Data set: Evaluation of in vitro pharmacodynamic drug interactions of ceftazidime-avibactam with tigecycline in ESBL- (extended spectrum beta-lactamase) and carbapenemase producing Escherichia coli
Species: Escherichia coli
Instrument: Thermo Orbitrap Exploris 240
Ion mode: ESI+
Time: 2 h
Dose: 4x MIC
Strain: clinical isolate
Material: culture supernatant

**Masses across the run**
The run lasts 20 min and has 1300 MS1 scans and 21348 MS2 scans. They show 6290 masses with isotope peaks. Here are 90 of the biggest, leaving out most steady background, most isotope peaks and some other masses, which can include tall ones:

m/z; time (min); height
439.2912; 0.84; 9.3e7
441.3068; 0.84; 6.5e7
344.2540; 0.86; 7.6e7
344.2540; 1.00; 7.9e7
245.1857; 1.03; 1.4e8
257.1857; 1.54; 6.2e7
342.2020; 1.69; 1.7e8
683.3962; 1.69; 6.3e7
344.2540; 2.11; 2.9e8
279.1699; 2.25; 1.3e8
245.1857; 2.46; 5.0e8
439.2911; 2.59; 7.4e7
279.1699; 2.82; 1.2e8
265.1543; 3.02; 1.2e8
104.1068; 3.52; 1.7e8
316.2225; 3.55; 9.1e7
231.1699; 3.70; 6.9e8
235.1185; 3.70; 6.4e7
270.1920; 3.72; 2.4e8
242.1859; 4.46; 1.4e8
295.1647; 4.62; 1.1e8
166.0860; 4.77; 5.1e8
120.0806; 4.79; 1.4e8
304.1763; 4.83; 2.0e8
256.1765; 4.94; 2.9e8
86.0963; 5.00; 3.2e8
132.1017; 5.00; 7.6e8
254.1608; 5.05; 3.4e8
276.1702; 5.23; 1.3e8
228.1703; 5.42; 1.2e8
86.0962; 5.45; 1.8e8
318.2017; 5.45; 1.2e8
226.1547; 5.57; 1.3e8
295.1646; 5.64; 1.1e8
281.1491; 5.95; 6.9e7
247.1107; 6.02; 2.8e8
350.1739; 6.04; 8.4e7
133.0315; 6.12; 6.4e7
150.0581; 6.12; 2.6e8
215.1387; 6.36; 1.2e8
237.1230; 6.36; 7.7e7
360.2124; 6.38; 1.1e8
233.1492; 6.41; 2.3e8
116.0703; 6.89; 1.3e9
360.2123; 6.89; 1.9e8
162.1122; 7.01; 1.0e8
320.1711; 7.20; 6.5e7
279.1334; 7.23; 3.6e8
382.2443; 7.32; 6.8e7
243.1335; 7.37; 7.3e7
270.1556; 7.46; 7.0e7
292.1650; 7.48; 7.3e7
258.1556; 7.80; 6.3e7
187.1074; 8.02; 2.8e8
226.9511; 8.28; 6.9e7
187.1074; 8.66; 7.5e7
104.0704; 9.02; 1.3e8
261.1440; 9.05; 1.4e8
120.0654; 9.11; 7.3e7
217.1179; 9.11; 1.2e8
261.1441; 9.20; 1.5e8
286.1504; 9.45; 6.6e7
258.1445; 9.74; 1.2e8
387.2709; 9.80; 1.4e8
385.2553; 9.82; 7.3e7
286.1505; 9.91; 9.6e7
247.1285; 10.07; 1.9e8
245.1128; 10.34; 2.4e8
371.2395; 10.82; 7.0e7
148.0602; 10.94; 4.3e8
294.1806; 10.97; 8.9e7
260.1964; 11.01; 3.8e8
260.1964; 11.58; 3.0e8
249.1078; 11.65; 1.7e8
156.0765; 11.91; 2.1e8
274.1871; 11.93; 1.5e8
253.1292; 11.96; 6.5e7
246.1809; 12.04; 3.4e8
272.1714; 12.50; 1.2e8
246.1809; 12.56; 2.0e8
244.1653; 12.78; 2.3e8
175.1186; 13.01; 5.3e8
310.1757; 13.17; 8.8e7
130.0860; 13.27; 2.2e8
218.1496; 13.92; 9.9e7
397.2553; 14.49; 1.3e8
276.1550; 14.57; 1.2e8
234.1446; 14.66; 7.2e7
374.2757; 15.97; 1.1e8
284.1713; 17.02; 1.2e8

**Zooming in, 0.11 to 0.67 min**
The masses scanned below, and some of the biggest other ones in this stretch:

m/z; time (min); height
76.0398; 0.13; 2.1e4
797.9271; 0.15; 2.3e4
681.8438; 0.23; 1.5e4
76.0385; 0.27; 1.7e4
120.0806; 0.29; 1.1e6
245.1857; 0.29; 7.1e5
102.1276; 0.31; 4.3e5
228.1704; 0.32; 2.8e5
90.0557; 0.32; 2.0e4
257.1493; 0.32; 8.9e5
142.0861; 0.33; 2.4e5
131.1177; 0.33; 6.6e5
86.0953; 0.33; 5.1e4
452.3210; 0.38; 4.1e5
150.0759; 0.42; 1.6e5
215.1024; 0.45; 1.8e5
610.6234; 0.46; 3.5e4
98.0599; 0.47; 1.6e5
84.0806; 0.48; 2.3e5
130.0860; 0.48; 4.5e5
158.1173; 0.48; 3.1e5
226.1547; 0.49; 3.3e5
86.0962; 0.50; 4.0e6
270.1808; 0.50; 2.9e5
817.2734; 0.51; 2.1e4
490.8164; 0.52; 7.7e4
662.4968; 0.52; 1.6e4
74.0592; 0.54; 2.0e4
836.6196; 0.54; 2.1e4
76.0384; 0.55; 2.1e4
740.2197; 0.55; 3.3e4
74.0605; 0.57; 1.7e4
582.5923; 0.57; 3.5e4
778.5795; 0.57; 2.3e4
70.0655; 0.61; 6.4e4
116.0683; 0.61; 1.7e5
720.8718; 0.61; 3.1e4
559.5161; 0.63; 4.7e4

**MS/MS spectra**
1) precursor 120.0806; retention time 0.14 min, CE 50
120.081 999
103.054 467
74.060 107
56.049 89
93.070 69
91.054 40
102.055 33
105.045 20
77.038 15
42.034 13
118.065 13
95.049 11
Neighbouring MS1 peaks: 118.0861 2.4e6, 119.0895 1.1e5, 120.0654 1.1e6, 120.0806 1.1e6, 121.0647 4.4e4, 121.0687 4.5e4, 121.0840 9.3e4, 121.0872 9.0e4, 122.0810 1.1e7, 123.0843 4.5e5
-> The ion is C8H10N+. May be an in-source fragment.
Fragment ions: m/z 56.049 C3H6N+ (C5H4 lost) | m/z 91.054 C7H7+ (CH3N lost) | m/z 93.070 C7H9+ (HCN lost) | m/z 103.054 C8H7+ (NH3 lost) | m/z 120.081 C8H10N+ precursor

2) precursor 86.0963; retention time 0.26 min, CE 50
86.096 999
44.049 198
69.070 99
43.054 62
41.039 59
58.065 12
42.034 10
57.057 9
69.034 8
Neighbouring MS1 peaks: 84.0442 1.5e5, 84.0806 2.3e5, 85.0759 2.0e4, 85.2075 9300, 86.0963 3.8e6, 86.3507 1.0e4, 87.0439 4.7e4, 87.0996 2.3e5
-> The ion is C5H12N+. May be an in-source fragment.
Fragment ions: m/z 41.039 C3H5+ (C2H7N lost) | m/z 42.034 C2H4N+ (C3H8 lost) | m/z 43.054 C3H7+ (C2H5N lost) | m/z 44.049 C2H6N+ (C3H6 lost) | m/z 58.065 C3H8N+ (C2H4 lost) | m/z 69.070 C5H9+ (NH3 lost) | m/z 86.096 C5H12N+ precursor

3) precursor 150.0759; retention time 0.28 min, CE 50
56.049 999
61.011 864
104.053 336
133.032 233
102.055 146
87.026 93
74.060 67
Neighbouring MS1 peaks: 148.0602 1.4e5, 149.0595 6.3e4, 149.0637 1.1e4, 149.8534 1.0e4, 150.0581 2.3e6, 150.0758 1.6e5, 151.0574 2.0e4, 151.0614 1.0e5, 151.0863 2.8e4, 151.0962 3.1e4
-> C5H12NO4+; most likely C5H11NO4 as [M+H]+. No structure assigned. Much of the strong signal is not assigned to this ion. The spectrum may be mixed.

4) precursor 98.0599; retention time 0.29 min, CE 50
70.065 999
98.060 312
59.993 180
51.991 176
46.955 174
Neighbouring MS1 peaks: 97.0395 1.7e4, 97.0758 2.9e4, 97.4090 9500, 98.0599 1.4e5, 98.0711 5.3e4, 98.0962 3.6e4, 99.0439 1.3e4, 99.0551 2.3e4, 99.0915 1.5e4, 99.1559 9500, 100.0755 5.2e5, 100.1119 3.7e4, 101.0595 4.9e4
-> The ion is C5H8NO+.
Structure candidates for C5H9NO2 [M+H-H2O]+, most likely first: Proline, O=C(O)C1CCCN1, p=0.14 | not listed, p=0.86
Fragment ions: m/z 70.065 C4H8N+ (CO lost) | m/z 98.060 C5H8NO+ precursor

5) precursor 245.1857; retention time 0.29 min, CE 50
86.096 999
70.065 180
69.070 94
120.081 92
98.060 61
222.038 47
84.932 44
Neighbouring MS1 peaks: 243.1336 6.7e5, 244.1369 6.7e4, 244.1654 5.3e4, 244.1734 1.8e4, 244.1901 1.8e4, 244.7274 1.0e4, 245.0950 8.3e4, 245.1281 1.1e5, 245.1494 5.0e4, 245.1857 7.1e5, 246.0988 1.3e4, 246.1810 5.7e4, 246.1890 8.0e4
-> [M+H]+ of C12H24N2O3; a weak lead is H-Leu-Ile-OH, CCC(C)C(NC(=O)C(N)CC(C)C)C(=O)O or something close to it. Likely class: Carboxylic acids and derivatives.
Fragment ions: m/z 69.070 C5H9+ | m/z 70.065 C4H8N+ | m/z 86.096 C5H12N+ | m/z 98.060 C5H8NO+ | m/z 120.081 C8H10N+

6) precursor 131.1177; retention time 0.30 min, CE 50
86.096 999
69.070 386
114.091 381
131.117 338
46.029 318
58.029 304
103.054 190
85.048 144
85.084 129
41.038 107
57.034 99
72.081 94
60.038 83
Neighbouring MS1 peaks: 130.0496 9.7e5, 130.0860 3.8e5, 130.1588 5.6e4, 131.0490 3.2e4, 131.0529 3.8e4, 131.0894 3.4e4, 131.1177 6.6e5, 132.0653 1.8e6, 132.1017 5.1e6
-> C6H15N2O+; most likely C6H14N2O as [M+H]+. No structure assigned. Likely class: Carboxylic acids and derivatives.
Structure candidates for C6H14N2O [M+H]+, most likely first: N-(5-aminopentyl)formamide, NCCCCCNC=O, p=0.45 | not listed, p=0.55
Fragment ions: m/z 41.038 C3H5+ (C3H10N2O lost) | m/z 46.029 CH4NO+ (C5H11N lost) | m/z 57.034 C3H5O+ (C3H10N2 lost) | m/z 58.029 C2H4NO+ (C4H11N lost) | m/z 69.070 C5H9+ (CH6N2O lost) | m/z 72.081 C4H10N+ (C2H5NO lost) | m/z 86.096 C5H12N+ (CH3NO lost) | m/z 114.091 C6H12NO+ (NH3 lost) | m/z 131.117 C6H15N2O+ precursor

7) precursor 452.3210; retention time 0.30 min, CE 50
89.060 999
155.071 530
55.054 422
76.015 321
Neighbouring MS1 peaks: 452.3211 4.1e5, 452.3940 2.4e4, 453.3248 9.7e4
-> Likely Bis[2-(2-butoxyethoxy)ethyl] hexandioate, CCCCOCCOCCOC(=O)CCCCC(=O)OCCOCCOCCCC or a close isomer (C22H42O8, [M+NH4]+).
Structure candidates for C22H42O8 [M+NH4]+, most likely first: Bis[2-(2-butoxyethoxy)ethyl] hexandioate, CCCCOCCOCCOC(=O)CCCCC(=O)OCCOCCOCCCC, p=0.28 | bis[2-[2-(2-methylpropoxy)ethoxy]ethyl] hexanedioate, CC(C)COCCOCCOC(=O)CCCCC(=O)OCCOCCOCC(C)C, p=0.04 | not listed, p=0.68
Fragment ions: m/z 55.054 C4H7+ | m/z 89.060 C4H9O2+ | m/z 155.071 C8H11O3+

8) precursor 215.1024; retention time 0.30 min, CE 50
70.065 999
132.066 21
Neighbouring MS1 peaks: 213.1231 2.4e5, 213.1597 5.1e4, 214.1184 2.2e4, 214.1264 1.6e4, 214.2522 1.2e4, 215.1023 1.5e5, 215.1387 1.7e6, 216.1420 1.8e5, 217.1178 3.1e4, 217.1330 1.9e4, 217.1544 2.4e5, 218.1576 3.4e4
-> C9H15N2O4+; most likely C9H14N2O4 as [M+H]+. No structure assigned. Likely class: Carboxylic acids and derivatives. The spectrum may be mixed.
Fragment ions: m/z 70.065 C4H8N+

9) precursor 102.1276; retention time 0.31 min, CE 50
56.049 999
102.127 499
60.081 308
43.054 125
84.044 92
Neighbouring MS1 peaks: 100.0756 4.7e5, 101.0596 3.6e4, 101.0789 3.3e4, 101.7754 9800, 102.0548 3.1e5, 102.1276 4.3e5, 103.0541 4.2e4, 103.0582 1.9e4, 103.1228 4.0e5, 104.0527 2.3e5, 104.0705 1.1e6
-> C6H16N+; most likely C6H15N as [M+H]+. No structure assigned.

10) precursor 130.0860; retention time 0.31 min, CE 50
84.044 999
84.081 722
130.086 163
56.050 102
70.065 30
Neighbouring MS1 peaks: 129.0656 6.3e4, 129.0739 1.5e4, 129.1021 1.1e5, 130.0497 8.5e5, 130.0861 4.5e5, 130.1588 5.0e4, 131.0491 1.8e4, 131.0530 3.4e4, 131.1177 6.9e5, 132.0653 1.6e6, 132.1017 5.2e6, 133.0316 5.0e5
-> [M+H]+ of C6H11NO2; best candidate, uncertain: Pipecolic acid, O=C(O)C1CCCCN1. Likely class: Carboxylic acids and derivatives. The spectrum may be mixed.
Structure candidates for C6H11NO2 [M+H]+, most likely first: Pipecolic acid, O=C(O)C1CCCCN1, p=0.70 | not listed, p=0.30
Fragment ions: m/z 56.050 C3H6N+ (C3H6O2 lost) | m/z 84.044 C4H6NO+ (C2H6O lost) | m/z 84.081 C5H10N+ (CH2O2 lost) | m/z 130.086 C6H12NO2+ precursor

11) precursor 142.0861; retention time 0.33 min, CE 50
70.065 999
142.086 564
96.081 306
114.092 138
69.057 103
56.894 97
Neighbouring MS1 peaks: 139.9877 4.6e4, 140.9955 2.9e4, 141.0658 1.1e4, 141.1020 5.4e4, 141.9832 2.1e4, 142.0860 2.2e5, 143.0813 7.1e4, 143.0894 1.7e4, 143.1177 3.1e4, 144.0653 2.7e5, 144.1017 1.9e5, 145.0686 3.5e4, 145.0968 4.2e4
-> The ion is C7H12NO2+.
Structure candidates for C7H11NO2 [M+H]+, most likely first: CC1OC(=O)C2CCCN12, p=0.14 | not listed, p=0.86
Fragment ions: m/z 70.065 C4H8N+ (C3H4O2 lost) | m/z 96.081 C6H10N+ (CH2O2 lost) | m/z 114.092 C6H12NO+ (CO lost) | m/z 142.086 C7H12NO2+ precursor

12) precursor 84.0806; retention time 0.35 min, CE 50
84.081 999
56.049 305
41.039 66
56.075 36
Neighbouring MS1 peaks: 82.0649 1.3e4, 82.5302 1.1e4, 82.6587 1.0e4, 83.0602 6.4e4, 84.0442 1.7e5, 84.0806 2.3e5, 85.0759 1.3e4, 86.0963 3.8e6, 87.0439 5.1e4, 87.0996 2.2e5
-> C5H10N+; most likely C5H9N as [M+H]+. No structure assigned.
Structure candidates for C5H9N [M+H]+, most likely first: 2-Methylbutyronitrile, CCC(C)C#N, p=0.14 | not listed, p=0.86
Fragment ions: m/z 41.039 C3H5+ (C2H5N lost) | m/z 56.049 C3H6N+ (C2H4 lost) | m/z 84.081 C5H10N+ precursor

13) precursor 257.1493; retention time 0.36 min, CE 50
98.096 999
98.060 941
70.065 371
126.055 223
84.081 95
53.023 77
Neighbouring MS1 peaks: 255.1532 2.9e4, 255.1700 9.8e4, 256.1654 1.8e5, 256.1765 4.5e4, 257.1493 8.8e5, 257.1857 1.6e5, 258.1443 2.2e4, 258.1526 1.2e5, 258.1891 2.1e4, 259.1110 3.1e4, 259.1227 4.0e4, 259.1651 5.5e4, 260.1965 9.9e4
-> The ion is C12H21N2O4+. Likely class: Carboxylic acids and derivatives.
Structure candidates for C12H20N2O4 [M+H]+, most likely first: CCC(C)C(NC(=O)C1CCCN1C=O)C(=O)O (in silico), p=0.06 | CC(C)CC(NC(=O)C1CCCN1C=O)C(=O)O (in silico), p=0.04 | not listed, p=0.90
Fragment ions: m/z 70.065 C4H8N+ | m/z 84.081 C5H10N+ | m/z 98.060 C5H8NO+ | m/z 98.096 C6H12N+ | m/z 126.055 C6H8NO2+

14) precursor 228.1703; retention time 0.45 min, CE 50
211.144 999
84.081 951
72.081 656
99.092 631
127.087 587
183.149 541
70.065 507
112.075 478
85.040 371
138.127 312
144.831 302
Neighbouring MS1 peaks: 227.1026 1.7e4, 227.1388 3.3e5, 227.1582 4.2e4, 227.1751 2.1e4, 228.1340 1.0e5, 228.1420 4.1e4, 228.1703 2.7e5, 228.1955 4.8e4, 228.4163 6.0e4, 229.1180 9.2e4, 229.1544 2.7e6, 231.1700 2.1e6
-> The ion is C11H22N3O2+.
Fragment ions: m/z 70.065 C4H8N+ | m/z 72.081 C4H10N+ | m/z 84.081 C5H10N+ | m/z 85.040 C3H5N2O+ | m/z 99.092 C5H11N2+ | m/z 112.075 C6H10NO+ | m/z 127.087 C6H11N2O+ | m/z 183.149 C10H19N2O+ (CH3NO lost) | m/z 211.144 C11H19N2O2+ (NH3 lost)

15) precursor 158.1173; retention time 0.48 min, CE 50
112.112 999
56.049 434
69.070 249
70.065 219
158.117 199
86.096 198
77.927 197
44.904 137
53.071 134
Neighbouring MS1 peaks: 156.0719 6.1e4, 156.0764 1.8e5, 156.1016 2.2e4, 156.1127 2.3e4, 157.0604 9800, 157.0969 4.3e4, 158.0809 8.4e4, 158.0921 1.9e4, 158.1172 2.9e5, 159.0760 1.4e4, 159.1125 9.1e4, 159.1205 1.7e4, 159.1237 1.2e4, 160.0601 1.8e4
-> C8H16NO2+; most likely C8H15NO2 as [M+H]+. No structure assigned. Likely class: Carboxylic acids and derivatives.
Structure candidates for C8H15NO2 [M+H]+, most likely first: 2-(ethenylamino)-4-methylpentanoic acid, C=CNC(CC(C)C)C(=O)O, p=0.15 | 2-methyl-4-(2-methylpropyl)-1,3-oxazolidin-5-one, CC(C)CC1NC(C)OC1=O, p=0.09 | 2-(pentylideneamino)propanoic acid, CCCCC=NC(C)C(=O)O, p=0.06 | C=CNC(C(=O)O)C(C)CC (in silico), p=0.05 | not listed, p=0.65
Fragment ions: m/z 56.049 C3H6N+ | m/z 69.070 C5H9+ (C3H7NO2 lost) | m/z 70.065 C4H8N+ (C4H8O2 lost) | m/z 86.096 C5H12N+ (C3H4O2 lost) | m/z 112.112 C7H14N+ (CH2O2 lost) | m/z 158.117 C8H16NO2+ precursor

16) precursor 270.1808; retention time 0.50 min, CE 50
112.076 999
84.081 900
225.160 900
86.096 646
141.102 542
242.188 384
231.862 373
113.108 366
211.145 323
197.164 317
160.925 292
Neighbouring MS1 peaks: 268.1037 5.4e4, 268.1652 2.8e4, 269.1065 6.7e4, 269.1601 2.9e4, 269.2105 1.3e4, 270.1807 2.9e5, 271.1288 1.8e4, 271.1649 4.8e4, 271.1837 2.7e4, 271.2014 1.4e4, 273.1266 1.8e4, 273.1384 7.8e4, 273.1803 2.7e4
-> The ion is C13H24N3O3+. Likely class: Carboxylic acids and derivatives.
Fragment ions: m/z 84.081 C5H10N+ | m/z 86.096 C5H12N+ | m/z 112.076 C6H10NO+ | m/z 113.108 C6H13N2+ | m/z 141.102 C7H13N2O+ | m/z 197.164 C11H21N2O+ (C2H3NO2 lost) | m/z 211.145 C11H19N2O2+ (C2H5NO lost) | m/z 225.160 C12H21N2O2+ (CH3NO lost)

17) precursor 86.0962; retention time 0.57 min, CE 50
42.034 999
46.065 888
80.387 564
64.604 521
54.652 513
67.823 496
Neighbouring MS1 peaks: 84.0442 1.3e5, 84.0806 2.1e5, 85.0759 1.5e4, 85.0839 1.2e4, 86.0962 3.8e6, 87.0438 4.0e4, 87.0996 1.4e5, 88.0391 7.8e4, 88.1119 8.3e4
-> The ion is C5H12N+. Much of the strong signal is not assigned to this ion.

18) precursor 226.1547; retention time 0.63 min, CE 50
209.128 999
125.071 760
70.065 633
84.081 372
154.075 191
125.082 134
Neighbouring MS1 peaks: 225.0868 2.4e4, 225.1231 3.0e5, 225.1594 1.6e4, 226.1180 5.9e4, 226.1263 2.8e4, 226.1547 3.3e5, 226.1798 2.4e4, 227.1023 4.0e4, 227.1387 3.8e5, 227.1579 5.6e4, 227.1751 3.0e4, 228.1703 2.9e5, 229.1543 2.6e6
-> The ion is C11H20N3O2+. Likely class: Carboxylic acids and derivatives.
Fragment ions: m/z 70.065 C4H8N+ | m/z 84.081 C5H10N+ | m/z 125.071 C6H9N2O+ | m/z 209.128 C11H17N2O2+ (NH3 lost)

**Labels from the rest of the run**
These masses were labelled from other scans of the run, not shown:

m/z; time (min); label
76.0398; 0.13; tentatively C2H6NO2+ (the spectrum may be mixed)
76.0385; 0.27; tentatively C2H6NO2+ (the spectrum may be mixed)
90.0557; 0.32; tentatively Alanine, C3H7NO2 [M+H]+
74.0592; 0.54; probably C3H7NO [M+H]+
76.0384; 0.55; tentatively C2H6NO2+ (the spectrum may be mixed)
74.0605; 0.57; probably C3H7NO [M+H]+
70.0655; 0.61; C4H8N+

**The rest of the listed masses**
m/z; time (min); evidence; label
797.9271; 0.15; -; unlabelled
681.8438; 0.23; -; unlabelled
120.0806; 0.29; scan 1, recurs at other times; C8H10N+ (perhaps background, or a peak's tail)
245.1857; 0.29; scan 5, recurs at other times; tentatively H-Leu-Ile-OH or an isomer, C12H24N2O3 [M+H]+ (perhaps background, or a peak's tail)
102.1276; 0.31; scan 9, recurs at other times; probably C6H15N [M+H]+ (perhaps background, or a peak's tail)
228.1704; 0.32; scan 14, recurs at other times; C11H22N3O2+ (perhaps background, or a peak's tail)
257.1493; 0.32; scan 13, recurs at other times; C12H21N2O4+ (perhaps background, or a peak's tail)
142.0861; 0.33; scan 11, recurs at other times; C7H12NO2+ (perhaps background, or a peak's tail)
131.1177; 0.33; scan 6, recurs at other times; probably C6H14N2O [M+H]+ (perhaps background, or a peak's tail)
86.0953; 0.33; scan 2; C5H12N+
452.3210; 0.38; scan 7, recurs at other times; likely Bis[2-(2-butoxyethoxy)ethyl] hexandioate or an isomer, C22H42O8 [M+NH4]+, usually a lab contaminant (perhaps background, or a peak's tail)
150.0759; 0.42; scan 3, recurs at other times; probably C5H11NO4 [M+H]+ (the spectrum may be mixed) (perhaps background, or a peak's tail)
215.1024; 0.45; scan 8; probably C9H14N2O4 [M+H]+ (the spectrum may be mixed)
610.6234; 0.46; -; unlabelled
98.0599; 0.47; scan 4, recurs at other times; C5H8NO+ (perhaps background, or a peak's tail)
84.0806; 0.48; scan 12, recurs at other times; probably C5H9N [M+H]+ (perhaps background, or a peak's tail)
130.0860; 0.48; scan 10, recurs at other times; tentatively Pipecolic acid, C6H11NO2 [M+H]+ (the spectrum may be mixed) (perhaps background, or a peak's tail)
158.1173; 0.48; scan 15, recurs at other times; probably C8H15NO2 [M+H]+ (perhaps background, or a peak's tail)
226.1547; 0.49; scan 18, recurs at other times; C11H20N3O2+ (perhaps background, or a peak's tail)
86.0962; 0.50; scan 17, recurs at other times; probably C5H12N+ (the spectrum may be mixed) (perhaps background, or a peak's tail)
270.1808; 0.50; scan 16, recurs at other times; C13H24N3O3+ (perhaps background, or a peak's tail)
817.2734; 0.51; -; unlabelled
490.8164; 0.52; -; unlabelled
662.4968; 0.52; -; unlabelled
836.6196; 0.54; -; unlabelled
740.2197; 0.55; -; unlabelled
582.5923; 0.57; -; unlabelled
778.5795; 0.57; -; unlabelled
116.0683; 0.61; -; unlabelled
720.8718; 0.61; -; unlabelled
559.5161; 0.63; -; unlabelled